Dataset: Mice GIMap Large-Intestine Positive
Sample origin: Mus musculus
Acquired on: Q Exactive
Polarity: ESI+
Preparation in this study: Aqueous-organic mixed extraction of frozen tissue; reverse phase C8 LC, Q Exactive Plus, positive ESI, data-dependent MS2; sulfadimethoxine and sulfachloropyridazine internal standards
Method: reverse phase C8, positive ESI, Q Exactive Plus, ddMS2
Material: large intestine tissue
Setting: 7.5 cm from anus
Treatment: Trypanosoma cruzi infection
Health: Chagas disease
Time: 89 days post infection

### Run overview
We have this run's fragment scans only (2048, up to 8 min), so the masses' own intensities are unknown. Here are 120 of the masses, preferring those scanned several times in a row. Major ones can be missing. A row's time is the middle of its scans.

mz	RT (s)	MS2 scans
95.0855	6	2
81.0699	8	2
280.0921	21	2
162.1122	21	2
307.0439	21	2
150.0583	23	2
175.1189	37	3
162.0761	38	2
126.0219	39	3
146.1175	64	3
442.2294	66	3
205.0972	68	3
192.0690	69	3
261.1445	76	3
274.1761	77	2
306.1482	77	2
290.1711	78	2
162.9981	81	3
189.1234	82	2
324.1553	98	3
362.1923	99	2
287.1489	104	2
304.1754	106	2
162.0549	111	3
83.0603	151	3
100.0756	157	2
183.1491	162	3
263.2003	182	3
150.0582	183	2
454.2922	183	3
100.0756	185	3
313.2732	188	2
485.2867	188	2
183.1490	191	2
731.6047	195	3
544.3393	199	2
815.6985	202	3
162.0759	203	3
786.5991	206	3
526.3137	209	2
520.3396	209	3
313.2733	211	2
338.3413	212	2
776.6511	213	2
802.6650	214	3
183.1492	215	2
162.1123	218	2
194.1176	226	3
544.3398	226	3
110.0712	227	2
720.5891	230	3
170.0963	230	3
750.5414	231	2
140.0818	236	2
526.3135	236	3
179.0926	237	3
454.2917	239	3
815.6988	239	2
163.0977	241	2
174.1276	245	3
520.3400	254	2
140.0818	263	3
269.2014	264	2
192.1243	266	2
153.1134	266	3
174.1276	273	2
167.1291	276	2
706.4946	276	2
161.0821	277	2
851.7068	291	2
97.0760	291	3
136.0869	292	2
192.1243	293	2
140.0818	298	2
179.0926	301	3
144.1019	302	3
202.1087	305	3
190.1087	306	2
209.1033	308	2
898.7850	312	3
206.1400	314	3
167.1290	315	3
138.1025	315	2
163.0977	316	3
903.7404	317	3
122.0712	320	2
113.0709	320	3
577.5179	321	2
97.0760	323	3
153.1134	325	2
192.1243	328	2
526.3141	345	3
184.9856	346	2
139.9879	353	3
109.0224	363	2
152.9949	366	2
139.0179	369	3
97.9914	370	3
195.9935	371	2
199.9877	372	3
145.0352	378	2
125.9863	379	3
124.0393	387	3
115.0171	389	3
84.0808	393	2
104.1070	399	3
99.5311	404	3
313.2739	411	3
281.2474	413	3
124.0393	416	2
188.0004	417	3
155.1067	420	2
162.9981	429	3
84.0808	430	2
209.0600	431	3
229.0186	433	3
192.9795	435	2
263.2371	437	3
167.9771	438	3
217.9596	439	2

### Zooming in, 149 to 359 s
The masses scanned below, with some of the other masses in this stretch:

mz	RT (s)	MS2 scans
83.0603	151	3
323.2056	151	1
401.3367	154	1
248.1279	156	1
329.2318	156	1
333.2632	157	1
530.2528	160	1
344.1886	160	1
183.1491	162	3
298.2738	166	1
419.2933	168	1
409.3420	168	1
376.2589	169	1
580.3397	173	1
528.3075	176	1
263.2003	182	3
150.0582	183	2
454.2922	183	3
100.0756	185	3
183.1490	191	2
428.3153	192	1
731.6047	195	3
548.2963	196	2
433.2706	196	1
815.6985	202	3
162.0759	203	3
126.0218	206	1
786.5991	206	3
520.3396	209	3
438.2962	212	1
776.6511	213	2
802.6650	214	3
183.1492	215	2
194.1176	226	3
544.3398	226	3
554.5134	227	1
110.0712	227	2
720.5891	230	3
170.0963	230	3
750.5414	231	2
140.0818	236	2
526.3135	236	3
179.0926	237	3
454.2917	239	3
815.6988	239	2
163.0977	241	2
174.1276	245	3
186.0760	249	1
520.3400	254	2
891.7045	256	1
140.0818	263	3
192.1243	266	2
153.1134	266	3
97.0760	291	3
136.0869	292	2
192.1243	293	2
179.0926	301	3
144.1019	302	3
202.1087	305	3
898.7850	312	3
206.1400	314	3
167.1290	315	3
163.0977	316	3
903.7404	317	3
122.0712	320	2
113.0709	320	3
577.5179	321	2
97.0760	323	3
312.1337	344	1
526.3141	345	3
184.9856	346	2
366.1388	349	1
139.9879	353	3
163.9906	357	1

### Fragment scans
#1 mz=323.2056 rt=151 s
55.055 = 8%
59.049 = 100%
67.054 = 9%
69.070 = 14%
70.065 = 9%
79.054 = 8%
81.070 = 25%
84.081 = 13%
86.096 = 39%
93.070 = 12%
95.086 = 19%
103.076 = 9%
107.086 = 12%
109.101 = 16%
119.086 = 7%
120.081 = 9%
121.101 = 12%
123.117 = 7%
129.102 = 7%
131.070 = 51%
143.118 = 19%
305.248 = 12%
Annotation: Small ions: 143.118 C7H15N2O+, 131.070 C6H11O3+, 129.102 C6H13N2O+, 123.117 C9H15+, 121.101 C9H13+, 120.081 C8H10N+, 119.086 C9H11+, 109.101 C8H13+, 107.086 C8H11+, 103.076 C5H11O2+, 95.086 C7H11+, 93.070 C7H9+, 86.096 C5H12N+, 84.081 C5H10N+, 81.070 C6H9+, 79.054 C6H7+, 70.065 C4H8N+, 69.070 C5H9+, 67.054 C5H7+, 59.049 C3H7O+, 55.055 C4H7+.

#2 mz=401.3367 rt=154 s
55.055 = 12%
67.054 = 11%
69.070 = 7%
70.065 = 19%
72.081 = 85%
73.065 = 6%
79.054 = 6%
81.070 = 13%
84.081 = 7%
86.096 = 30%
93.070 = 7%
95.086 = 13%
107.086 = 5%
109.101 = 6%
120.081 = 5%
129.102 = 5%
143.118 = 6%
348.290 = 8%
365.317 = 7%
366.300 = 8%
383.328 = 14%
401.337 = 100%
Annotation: Likely formula C22H44N2O4 ([M+H]+, ion C22H45N2O4+).
Annotated peaks: 55.055: C4H7+; 67.054: C5H7+; 69.070: C5H9+; 70.065: C4H8N+; 72.081: C4H10N+; 73.065: C4H9O+; 79.054: C6H7+; 81.070: C6H9+; 84.081: C5H10N+; 86.096: C5H12N+; 93.070: C7H9+; 95.086: C7H11+; 107.086: C8H11+; 109.101: C8H13+; 120.081: C8H10N+; 129.102: C6H13N2O+; 143.118: C7H15N2O+; 348.290: C22H38NO2+; 365.317: C22H41N2O2+; 366.300: C22H40NO3+; 383.328: C22H43N2O3+; 401.337: precursor

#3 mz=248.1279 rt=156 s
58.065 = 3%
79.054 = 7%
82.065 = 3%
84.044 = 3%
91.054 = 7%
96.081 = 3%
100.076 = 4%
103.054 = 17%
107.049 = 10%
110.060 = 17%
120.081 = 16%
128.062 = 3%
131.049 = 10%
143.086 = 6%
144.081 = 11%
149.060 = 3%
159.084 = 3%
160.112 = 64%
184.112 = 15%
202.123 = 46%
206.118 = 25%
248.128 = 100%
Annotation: Likely formula C14H17NO3 ([M+H]+, ion C14H18NO3+).
Annotated peaks: 58.065: C3H8N+; 79.054: C6H7+; 82.065: C5H8N+; 84.044: C4H6NO+; 91.054: C7H7+; 96.081: C6H10N+; 100.076: C5H10NO+; 103.054: C8H7+; 107.049: C7H7O+; 110.060: C6H8NO+; 120.081: C8H10N+; 131.049: C9H7O+; 143.086: C11H11+; 144.081: C10H10N+; 149.060: C9H9O2+; 160.112: C11H14N+; 184.112: C13H14N+; 202.123: C13H16NO+; 206.118: C12H16NO2+; 248.128: precursor
Structure candidates for C14H17NO3 [M+H]+, most likely first: 0.44 2-(4-oxopent-2-en-2-ylamino)-3-phenylpropanoic acid, CC(=O)C=C(C)NC(Cc1ccccc1)C(=O)O; 0.56 not listed

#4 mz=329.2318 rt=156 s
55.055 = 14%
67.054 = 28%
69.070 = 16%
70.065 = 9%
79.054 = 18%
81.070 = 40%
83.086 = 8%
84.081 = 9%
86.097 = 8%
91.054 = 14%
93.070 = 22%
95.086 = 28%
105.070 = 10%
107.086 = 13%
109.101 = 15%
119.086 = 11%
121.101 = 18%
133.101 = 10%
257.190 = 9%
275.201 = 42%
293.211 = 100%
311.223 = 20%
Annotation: Ion formula C18H33O5+; adduct and structure open.
Annotated peaks: 55.055: C4H7+; 67.054: C5H7+; 69.070: C5H9+; 79.054: C6H7+; 81.070: C6H9+; 83.086: C6H11+; 91.054: C7H7+; 93.070: C7H9+; 95.086: C7H11+; 105.070: C8H9+; 107.086: C8H11+; 109.101: C8H13+; 119.086: C9H11+; 121.101: C9H13+; 133.101: C10H13+; 257.190: C18H25O+; 275.201: C18H27O2+; 293.211: C18H29O3+

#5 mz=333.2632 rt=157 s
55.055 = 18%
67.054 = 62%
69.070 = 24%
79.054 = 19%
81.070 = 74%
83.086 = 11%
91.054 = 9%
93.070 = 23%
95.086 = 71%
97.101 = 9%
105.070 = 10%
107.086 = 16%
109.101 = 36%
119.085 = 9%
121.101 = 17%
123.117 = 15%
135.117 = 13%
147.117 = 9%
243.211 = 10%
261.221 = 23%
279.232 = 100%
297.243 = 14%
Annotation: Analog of 13,14-dihydro Prostaglandin F1-alpha (CCCCCC(O)CCC1C(O)CC(O)C1CCCCCCC(=O)O); mass difference -26.0157, -C2H2. Likely C18H36O5, observed as [M+H]+. Likely change: C2H2 fewer. The link is tentative.
Annotated peaks: 55.055: C4H7+; 67.054: C5H7+; 69.070: C5H9+; 79.054: C6H7+; 81.070: C6H9+; 83.086: C6H11+; 91.054: C7H7+; 93.070: C7H9+; 95.086: C7H11+; 97.101: C7H13+; 105.070: C8H9+; 107.086: C8H11+; 109.101: C8H13+; 119.085: C9H11+; 121.101: C9H13+; 123.117: C9H15+; 135.117: C10H15+; 147.117: C11H15+; 243.211: C18H27+; 261.221: C18H29O+; 279.232: C18H31O2+; 297.243: C18H33O3+

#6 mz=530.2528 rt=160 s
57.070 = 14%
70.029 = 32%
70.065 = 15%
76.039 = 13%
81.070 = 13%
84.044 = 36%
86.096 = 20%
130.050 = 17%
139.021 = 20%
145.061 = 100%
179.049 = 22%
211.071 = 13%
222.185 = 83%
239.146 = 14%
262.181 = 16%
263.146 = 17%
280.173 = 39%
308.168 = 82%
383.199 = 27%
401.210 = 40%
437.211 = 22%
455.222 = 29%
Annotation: Neutral losses: C2H5NO2 to 455.222, C5H7NO3 to 401.210. Small ions: 145.061 C5H9N2O3+, 130.050 C5H8NO3+, 86.096 C5H12N+, 84.044 C4H6NO+, 81.070 C6H9+, 76.039 C2H6NO2+, 70.065 C4H8N+, 70.029 C3H4NO+, 57.070 C4H9+. Tentative formulas, best first: C24H40N3O8S+, score 0.39.

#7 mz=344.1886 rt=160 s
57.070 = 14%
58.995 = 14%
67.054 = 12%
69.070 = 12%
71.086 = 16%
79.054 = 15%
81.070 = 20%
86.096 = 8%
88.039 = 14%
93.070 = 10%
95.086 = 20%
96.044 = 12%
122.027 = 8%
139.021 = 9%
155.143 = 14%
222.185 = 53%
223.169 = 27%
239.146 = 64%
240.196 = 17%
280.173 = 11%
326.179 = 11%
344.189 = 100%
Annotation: Likely formula C17H29NO4S ([M+H]+, ion C17H30NO4S+). Likely class: Carboxylic acids and derivatives.
Annotated peaks: 57.070: C4H9+; 58.995: C2H3S+; 67.054: C5H7+; 69.070: C5H9+; 71.086: C5H11+; 79.054: C6H7+; 81.070: C6H9+; 86.096: C5H12N+; 88.039: C3H6NO2+; 93.070: C7H9+; 95.086: C7H11+; 96.044: C5H6NO+; 122.027: C3H8NO2S+; 139.021: C7H7OS+; 155.143: C10H19O+; 222.185: C14H24NO+; 223.169: C14H23O2+; 239.146: C14H23OS+; 240.196: C14H26NO2+; 280.173: C16H26NOS+; 326.179: C17H28NO3S+; 344.189: precursor

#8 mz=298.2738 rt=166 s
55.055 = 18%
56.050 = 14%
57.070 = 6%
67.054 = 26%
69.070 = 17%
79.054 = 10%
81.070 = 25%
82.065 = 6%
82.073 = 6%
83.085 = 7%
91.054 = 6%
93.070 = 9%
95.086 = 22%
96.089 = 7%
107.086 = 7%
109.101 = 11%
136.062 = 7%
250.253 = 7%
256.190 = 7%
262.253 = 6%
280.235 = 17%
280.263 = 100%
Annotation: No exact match. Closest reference: SPB 17:1;O2 ([M+H]+ 286.2741), shifted by +12.0000 (+C). So [M+H]+ of C18H35NO2. The formula is firmer than the structure.
Annotated peaks: 55.055: C4H7+; 56.050: C3H6N+; 57.070: C4H9+; 67.054: C5H7+; 69.070: C5H9+; 79.054: C6H7+; 81.070: C6H9+; 82.065: C5H8N+; 83.085: C6H11+; 91.054: C7H7+; 93.070: C7H9+; 95.086: C7H11+; 107.086: C8H11+; 109.101: C8H13+; 250.253: C17H32N+; 262.253: C18H32N+; 280.263: C18H34NO+

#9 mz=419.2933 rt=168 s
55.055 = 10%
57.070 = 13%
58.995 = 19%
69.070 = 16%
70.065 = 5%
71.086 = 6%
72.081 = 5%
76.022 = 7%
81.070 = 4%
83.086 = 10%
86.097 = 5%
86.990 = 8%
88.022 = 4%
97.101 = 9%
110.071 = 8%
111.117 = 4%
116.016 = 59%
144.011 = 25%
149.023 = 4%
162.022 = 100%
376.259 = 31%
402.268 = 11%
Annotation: Neutral losses: NH3 to 402.268. Small ions: 110.071 C5H8N3+, 97.101 C7H13+, 83.086 C6H11+, 71.086 C5H11+, 70.065 C4H8N+, 69.070 C5H9+, 57.070 C4H9+, 55.055 C4H7+.

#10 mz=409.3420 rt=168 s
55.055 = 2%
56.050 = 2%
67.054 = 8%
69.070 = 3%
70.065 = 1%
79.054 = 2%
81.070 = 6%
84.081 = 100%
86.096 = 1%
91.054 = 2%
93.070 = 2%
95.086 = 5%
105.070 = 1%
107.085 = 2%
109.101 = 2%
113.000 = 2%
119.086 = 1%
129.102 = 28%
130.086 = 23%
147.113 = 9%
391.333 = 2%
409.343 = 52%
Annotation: Likely formula C24H44N2O3 ([M+H]+, ion C24H45N2O3+).
Annotated peaks: 67.054: C5H7+; 81.070: C6H9+; 84.081: C5H10N+; 95.086: C7H11+; 129.102: C6H13N2O+; 130.086: C6H12NO2+; 147.113: C6H15N2O2+; 409.343: precursor

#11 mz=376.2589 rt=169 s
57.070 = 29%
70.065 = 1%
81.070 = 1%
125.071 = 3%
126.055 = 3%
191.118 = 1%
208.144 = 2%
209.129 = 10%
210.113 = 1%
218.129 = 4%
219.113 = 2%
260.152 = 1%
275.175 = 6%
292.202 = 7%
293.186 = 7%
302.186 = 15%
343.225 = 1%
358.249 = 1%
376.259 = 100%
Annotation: Ion formula C21H34N3O3+; adduct and structure open.
Annotated peaks: 57.070: C4H9+; 70.065: C4H8N+; 125.071: C6H9N2O+; 126.055: C6H8NO2+; 208.144: C11H18N3O+; 209.129: C11H17N2O2+; 210.113: C11H16NO3+; 218.129: C12H16N3O+; 219.113: C12H15N2O2+; 275.175: C16H23N2O2+; 292.202: C16H26N3O2+; 293.186: C16H25N2O3+; 302.186: C17H24N3O2+; 358.249: C21H32N3O2+; 376.259: precursor

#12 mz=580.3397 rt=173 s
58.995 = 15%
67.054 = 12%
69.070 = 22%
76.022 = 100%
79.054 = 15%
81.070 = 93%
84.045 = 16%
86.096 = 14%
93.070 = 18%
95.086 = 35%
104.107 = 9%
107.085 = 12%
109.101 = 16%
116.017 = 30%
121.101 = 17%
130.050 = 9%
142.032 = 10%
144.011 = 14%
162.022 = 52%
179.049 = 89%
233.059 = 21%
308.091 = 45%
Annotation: Tentative composition C30H50N3O6S+. Likely class: Carboxylic acids and derivatives.
Annotated peaks: 58.995: C2H3S+; 67.054: C5H7+; 69.070: C5H9+; 76.022: C2H6NS+; 79.054: C6H7+; 81.070: C6H9+; 84.045: C4H6NO+; 86.096: C5H12N+; 93.070: C7H9+; 95.086: C7H11+; 104.107: C5H14NO+; 107.085: C8H11+; 109.101: C8H13+; 116.017: C4H6NOS+; 121.101: C9H13+; 130.050: C5H8NO3+; 142.032: C6H8NOS+; 144.011: C5H6NO2S+; 162.022: C5H8NO3S+

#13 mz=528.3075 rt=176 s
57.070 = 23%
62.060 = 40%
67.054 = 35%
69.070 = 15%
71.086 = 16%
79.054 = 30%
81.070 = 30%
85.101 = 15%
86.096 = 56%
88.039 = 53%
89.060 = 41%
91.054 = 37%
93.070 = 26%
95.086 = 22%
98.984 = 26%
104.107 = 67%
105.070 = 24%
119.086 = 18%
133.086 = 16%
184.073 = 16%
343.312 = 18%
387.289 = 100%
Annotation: Ion formula C25H48NNaO7P+; adduct and structure open. This ion alone may not settle the call.
Annotated peaks: 57.070: C4H9+; 62.060: C2H8NO+; 67.054: C5H7+; 69.070: C5H9+; 71.086: C5H11+; 79.054: C6H7+; 81.070: C6H9+; 85.101: C6H13+; 86.096: C5H12N+; 88.039: C3H6NO2+; 91.054: C7H7+; 93.070: C7H9+; 95.086: C7H11+; 104.107: C5H14NO+; 105.070: C8H9+; 119.086: C9H11+

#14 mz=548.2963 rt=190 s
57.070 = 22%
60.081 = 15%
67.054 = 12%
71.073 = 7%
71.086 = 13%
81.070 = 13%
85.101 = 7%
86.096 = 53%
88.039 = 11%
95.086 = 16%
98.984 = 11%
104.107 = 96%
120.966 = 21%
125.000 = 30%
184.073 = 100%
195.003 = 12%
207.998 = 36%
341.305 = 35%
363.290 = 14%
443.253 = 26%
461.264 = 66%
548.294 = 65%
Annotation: Ion formula C24H48NNaO9P+; adduct and structure open.
Annotated peaks: 57.070: C4H9+; 60.081: C3H10N+; 67.054: C5H7+; 71.086: C5H11+; 81.070: C6H9+; 85.101: C6H13+; 86.096: C5H12N+; 88.039: C3H6NO2+; 95.086: C7H11+; 104.107: C5H14NO+; 195.003: C3H9NaO6P+; 207.998: C3H8NNaO6P+; 341.305: C21H41O3+; 363.290: C23H39O3+; 443.253: C21H41NaO6P+; 461.264: C21H43NaO7P+; 548.294: precursor

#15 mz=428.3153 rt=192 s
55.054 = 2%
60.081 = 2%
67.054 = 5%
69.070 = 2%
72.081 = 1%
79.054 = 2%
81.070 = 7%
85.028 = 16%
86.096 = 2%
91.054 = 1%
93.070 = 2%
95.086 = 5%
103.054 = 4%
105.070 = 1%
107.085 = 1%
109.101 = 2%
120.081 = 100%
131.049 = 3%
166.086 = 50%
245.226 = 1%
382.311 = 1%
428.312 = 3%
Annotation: Lipid FA 18:2 amide of phenylalanine (C27H41NO3, [M+H]+), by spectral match.
Annotated peaks: 55.054: C4H7+; 67.054: C5H7+; 69.070: C5H9+; 79.054: C6H7+; 81.070: C6H9+; 91.054: C7H7+; 93.070: C7H9+; 95.086: C7H11+; 103.054: C8H7+; 105.070: C8H9+; 107.085: C8H11+; 109.101: C8H13+; 120.081: C8H10N+; 131.049: C9H7O+; 166.086: C9H12NO2+; 245.226: C18H29+; 382.311: C26H40NO+; 428.312: precursor

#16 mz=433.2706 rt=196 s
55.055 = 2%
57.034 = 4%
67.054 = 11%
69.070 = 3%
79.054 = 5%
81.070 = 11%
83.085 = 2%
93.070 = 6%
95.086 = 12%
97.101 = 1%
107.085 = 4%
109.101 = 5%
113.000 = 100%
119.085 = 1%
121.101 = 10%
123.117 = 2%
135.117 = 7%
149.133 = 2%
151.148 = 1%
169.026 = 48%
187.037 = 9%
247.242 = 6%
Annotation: Ion formula C27H38NaO3+; adduct and structure open. This ion alone may not settle the call.
Annotated peaks: 67.054: C5H7+; 79.054: C6H7+; 81.070: C6H9+; 93.070: C7H9+; 95.086: C7H11+; 109.101: C8H13+; 121.101: C9H13+; 135.117: C10H15+; 169.026: C9H6NaO2+; 187.037: C9H8NaO3+; 247.242: C18H31+

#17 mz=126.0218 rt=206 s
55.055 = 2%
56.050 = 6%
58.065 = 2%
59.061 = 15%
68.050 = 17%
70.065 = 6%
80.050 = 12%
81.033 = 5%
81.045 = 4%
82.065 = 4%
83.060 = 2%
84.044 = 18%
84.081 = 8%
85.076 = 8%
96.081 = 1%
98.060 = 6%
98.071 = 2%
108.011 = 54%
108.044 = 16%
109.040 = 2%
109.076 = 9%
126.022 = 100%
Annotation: Tentatively Taurine, NCCS(=O)(=O)O (C2H7NO3S, [M+H]+).

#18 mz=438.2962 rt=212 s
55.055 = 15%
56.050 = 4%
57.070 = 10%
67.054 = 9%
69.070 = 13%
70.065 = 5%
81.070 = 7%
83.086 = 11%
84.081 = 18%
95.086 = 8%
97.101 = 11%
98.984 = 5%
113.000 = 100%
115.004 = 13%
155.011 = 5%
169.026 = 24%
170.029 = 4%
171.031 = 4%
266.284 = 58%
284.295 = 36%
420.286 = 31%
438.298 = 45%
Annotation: Ion formula C21H45NO6P+; adduct and structure open.
Annotated peaks: 55.055: C4H7+; 56.050: C3H6N+; 57.070: C4H9+; 67.054: C5H7+; 69.070: C5H9+; 70.065: C4H8N+; 81.070: C6H9+; 83.086: C6H11+; 84.081: C5H10N+; 95.086: C7H11+; 97.101: C7H13+; 98.984: H4O4P+; 113.000: CH6O4P+; 155.011: C3H8O5P+; 169.026: C4H10O5P+; 266.284: C18H36N+; 284.295: C18H38NO+; 420.286: C21H43NO5P+; 438.298: precursor

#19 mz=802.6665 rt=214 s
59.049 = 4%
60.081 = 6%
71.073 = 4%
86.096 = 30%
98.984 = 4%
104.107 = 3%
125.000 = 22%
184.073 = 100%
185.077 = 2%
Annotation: Level 3: PC O-38:1 | C46H92NO7P | [M+H]+.
Annotated peaks: 60.081: C3H10N+; 86.096: C5H12N+; 125.000: C2H6O4P+; 184.073: C5H15NO4P+

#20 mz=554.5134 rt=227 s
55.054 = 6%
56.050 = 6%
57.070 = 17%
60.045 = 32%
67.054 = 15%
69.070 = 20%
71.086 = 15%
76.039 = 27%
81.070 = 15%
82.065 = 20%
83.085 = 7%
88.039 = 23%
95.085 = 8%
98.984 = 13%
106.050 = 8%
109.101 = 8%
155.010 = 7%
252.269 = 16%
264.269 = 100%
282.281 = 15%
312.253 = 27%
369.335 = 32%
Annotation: Likely the lipid Cer 34:1;O3 (C34H67NO4, [M+H]+).
Annotated peaks: 55.054: C4H7+; 56.050: C3H6N+; 57.070: C4H9+; 60.045: C2H6NO+; 67.054: C5H7+; 69.070: C5H9+; 71.086: C5H11+; 76.039: C2H6NO2+; 81.070: C6H9+; 82.065: C5H8N+; 83.085: C6H11+; 88.039: C3H6NO2+; 95.085: C7H11+; 106.050: C3H8NO3+; 109.101: C8H13+; 252.269: C17H34N+; 264.269: C18H34N+; 312.253: C18H34NO3+

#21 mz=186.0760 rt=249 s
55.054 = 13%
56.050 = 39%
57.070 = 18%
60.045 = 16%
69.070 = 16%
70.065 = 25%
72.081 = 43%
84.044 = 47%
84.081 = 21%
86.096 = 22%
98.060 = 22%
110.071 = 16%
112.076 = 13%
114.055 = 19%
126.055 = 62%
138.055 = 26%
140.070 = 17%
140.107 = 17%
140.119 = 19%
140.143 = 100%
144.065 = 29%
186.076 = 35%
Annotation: Ion formula C8H12NO4+; adduct and structure open.
Annotated peaks: 55.054: C4H7+; 56.050: C3H6N+; 57.070: C4H9+; 60.045: C2H6NO+; 69.070: C5H9+; 70.065: C4H8N+; 72.081: C4H10N+; 84.044: C4H6NO+; 84.081: C5H10N+; 86.096: C5H12N+; 98.060: C5H8NO+; 112.076: C6H10NO+; 114.055: C5H8NO2+; 126.055: C6H8NO2+; 138.055: C7H8NO2+; 140.070: C7H10NO2+; 144.065: C6H10NO3+; 186.076: precursor
Structure candidates, most likely first: 0.08 CC(=O)NC1C2OCC(O2)C(O)C1O as [M+H-H2O]+; 0.03 N-Acetyl-D-Mannosamine, CC(=O)NC(C=O)C(O)C(O)C(O)CO as [M+H-2H2O]+; 0.89 not listed

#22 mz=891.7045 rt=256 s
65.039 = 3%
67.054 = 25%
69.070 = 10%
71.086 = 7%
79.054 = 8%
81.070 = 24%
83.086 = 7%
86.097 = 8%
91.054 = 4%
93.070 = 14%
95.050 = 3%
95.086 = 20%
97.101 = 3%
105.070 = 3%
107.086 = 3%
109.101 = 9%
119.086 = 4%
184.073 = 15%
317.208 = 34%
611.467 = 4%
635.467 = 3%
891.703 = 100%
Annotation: Small ions: 119.086 C9H11+, 109.101 C8H13+, 107.086 C8H11+, 105.070 C8H9+, 97.101 C7H13+, 95.086 C7H11+, 95.050 C6H7O+, 93.070 C7H9+, 91.054 C7H7+, 86.097 C5H12N+, 83.086 C6H11+, 81.070 C6H9+, 79.054 C6H7+, 71.086 C5H11+, 69.070 C5H9+, 67.054 C5H7+, 65.039 C5H5+.

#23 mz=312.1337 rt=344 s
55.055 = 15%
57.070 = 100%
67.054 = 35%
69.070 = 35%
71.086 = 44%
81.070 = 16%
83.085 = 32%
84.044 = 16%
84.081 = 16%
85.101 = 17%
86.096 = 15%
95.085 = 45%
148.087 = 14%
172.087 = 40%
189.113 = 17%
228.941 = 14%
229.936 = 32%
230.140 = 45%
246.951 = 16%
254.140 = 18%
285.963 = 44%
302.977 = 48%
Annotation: Tentative composition C17H18N3O3+. The call may need more than this one scan.
Annotated peaks: 55.055: C4H7+; 57.070: C4H9+; 67.054: C5H7+; 69.070: C5H9+; 71.086: C5H11+; 81.070: C6H9+; 83.085: C6H11+; 84.044: C4H6NO+; 84.081: C5H10N+; 86.096: C5H12N+; 95.085: C7H11+; 148.087: C8H10N3+; 172.087: C10H10N3+; 254.140: C16H18N2O+•

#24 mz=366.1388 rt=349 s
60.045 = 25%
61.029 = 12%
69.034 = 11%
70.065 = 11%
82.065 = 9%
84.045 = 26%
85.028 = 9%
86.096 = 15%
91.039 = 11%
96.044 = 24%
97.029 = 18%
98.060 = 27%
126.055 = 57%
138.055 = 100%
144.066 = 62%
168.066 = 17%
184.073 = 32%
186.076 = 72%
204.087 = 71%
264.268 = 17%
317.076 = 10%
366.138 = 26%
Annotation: Neutral losses: C6H10O5 to 204.087, C6H12O6 to 186.076. Small ions: 168.066 C8H10NO3+, 144.066 C6H10NO3+, 138.055 C7H8NO2+, 126.055 C6H8NO2+, 98.060 C5H8NO+, 97.029 C5H5O2+, 96.044 C5H6NO+, 91.039 C3H7O3+, 86.096 C5H12N+, 85.028 C4H5O2+, 84.045 C4H6NO+, 82.065 C5H8N+, 70.065 C4H8N+, 69.034 C4H5O+, 61.029 C2H5O2+, 60.045 C2H6NO+.

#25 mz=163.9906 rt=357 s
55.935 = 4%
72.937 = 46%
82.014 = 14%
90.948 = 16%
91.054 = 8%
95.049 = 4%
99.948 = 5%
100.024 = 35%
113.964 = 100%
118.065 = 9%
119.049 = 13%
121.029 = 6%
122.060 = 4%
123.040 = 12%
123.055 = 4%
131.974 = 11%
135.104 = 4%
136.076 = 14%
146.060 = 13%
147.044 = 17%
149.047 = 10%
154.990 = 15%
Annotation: Likely iron adduct ion: FeC5H6N3+.

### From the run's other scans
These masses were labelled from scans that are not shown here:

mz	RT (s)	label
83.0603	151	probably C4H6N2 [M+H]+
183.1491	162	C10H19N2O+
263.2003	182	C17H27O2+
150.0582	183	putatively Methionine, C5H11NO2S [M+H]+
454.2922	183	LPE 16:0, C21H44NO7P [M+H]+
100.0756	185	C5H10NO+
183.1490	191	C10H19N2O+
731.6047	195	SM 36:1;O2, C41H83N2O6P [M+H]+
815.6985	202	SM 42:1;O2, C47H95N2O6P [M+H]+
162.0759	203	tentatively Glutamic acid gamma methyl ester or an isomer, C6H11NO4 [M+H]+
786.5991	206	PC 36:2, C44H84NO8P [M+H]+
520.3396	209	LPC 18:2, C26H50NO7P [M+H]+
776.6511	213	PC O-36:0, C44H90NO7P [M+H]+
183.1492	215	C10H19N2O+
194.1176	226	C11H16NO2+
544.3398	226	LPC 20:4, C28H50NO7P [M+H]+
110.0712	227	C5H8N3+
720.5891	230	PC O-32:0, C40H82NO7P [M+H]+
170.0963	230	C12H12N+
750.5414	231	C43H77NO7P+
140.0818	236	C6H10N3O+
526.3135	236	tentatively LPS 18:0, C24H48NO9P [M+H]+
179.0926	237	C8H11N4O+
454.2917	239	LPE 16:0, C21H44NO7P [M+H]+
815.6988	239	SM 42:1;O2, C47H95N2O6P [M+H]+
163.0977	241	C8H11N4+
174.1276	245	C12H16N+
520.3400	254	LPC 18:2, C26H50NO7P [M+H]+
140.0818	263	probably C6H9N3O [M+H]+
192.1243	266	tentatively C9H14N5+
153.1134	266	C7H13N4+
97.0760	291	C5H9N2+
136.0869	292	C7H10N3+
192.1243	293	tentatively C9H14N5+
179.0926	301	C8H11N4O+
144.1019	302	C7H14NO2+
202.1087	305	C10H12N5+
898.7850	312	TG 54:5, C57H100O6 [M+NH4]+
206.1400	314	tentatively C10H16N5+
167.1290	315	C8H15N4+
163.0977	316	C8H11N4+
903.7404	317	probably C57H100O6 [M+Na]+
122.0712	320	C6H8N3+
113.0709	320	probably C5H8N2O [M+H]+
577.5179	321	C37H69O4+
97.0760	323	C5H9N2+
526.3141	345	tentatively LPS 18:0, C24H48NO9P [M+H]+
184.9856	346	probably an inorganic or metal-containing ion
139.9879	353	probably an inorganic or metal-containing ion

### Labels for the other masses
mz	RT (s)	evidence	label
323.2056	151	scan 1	not assigned
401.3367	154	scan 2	probably C22H44N2O4 [M+H]+
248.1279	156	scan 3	probably C14H17NO3 [M+H]+
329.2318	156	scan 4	C18H33O5+
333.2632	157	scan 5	probably C18H36O5 [M+H]+
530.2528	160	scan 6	not assigned
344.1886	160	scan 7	probably C17H29NO4S [M+H]+
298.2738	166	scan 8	probably C18H35NO2 [M+H]+
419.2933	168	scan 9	not assigned
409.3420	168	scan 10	probably C24H44N2O3 [M+H]+
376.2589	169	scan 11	C21H34N3O3+
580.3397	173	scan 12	tentatively C30H50N3O6S+
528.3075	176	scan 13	probably C25H48NNaO7P+
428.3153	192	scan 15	putatively FA 18:2 amide of phenylalanine, C27H41NO3 [M+H]+
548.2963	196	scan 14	C24H48NNaO9P+
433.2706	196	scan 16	probably C27H38NaO3+
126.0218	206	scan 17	tentatively Taurine, C2H7NO3S [M+H]+
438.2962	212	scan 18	C21H45NO6P+
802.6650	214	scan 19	PC O-38:1, C46H92NO7P [M+H]+
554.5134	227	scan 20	likely Cer 34:1;O3, C34H67NO4 [M+H]+
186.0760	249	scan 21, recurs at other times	C8H12NO4+ (perhaps background, or a peak's tail)
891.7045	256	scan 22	not assigned
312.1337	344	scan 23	tentatively C17H18N3O3+
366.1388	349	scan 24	not assigned
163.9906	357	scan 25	probably an iron adduct ion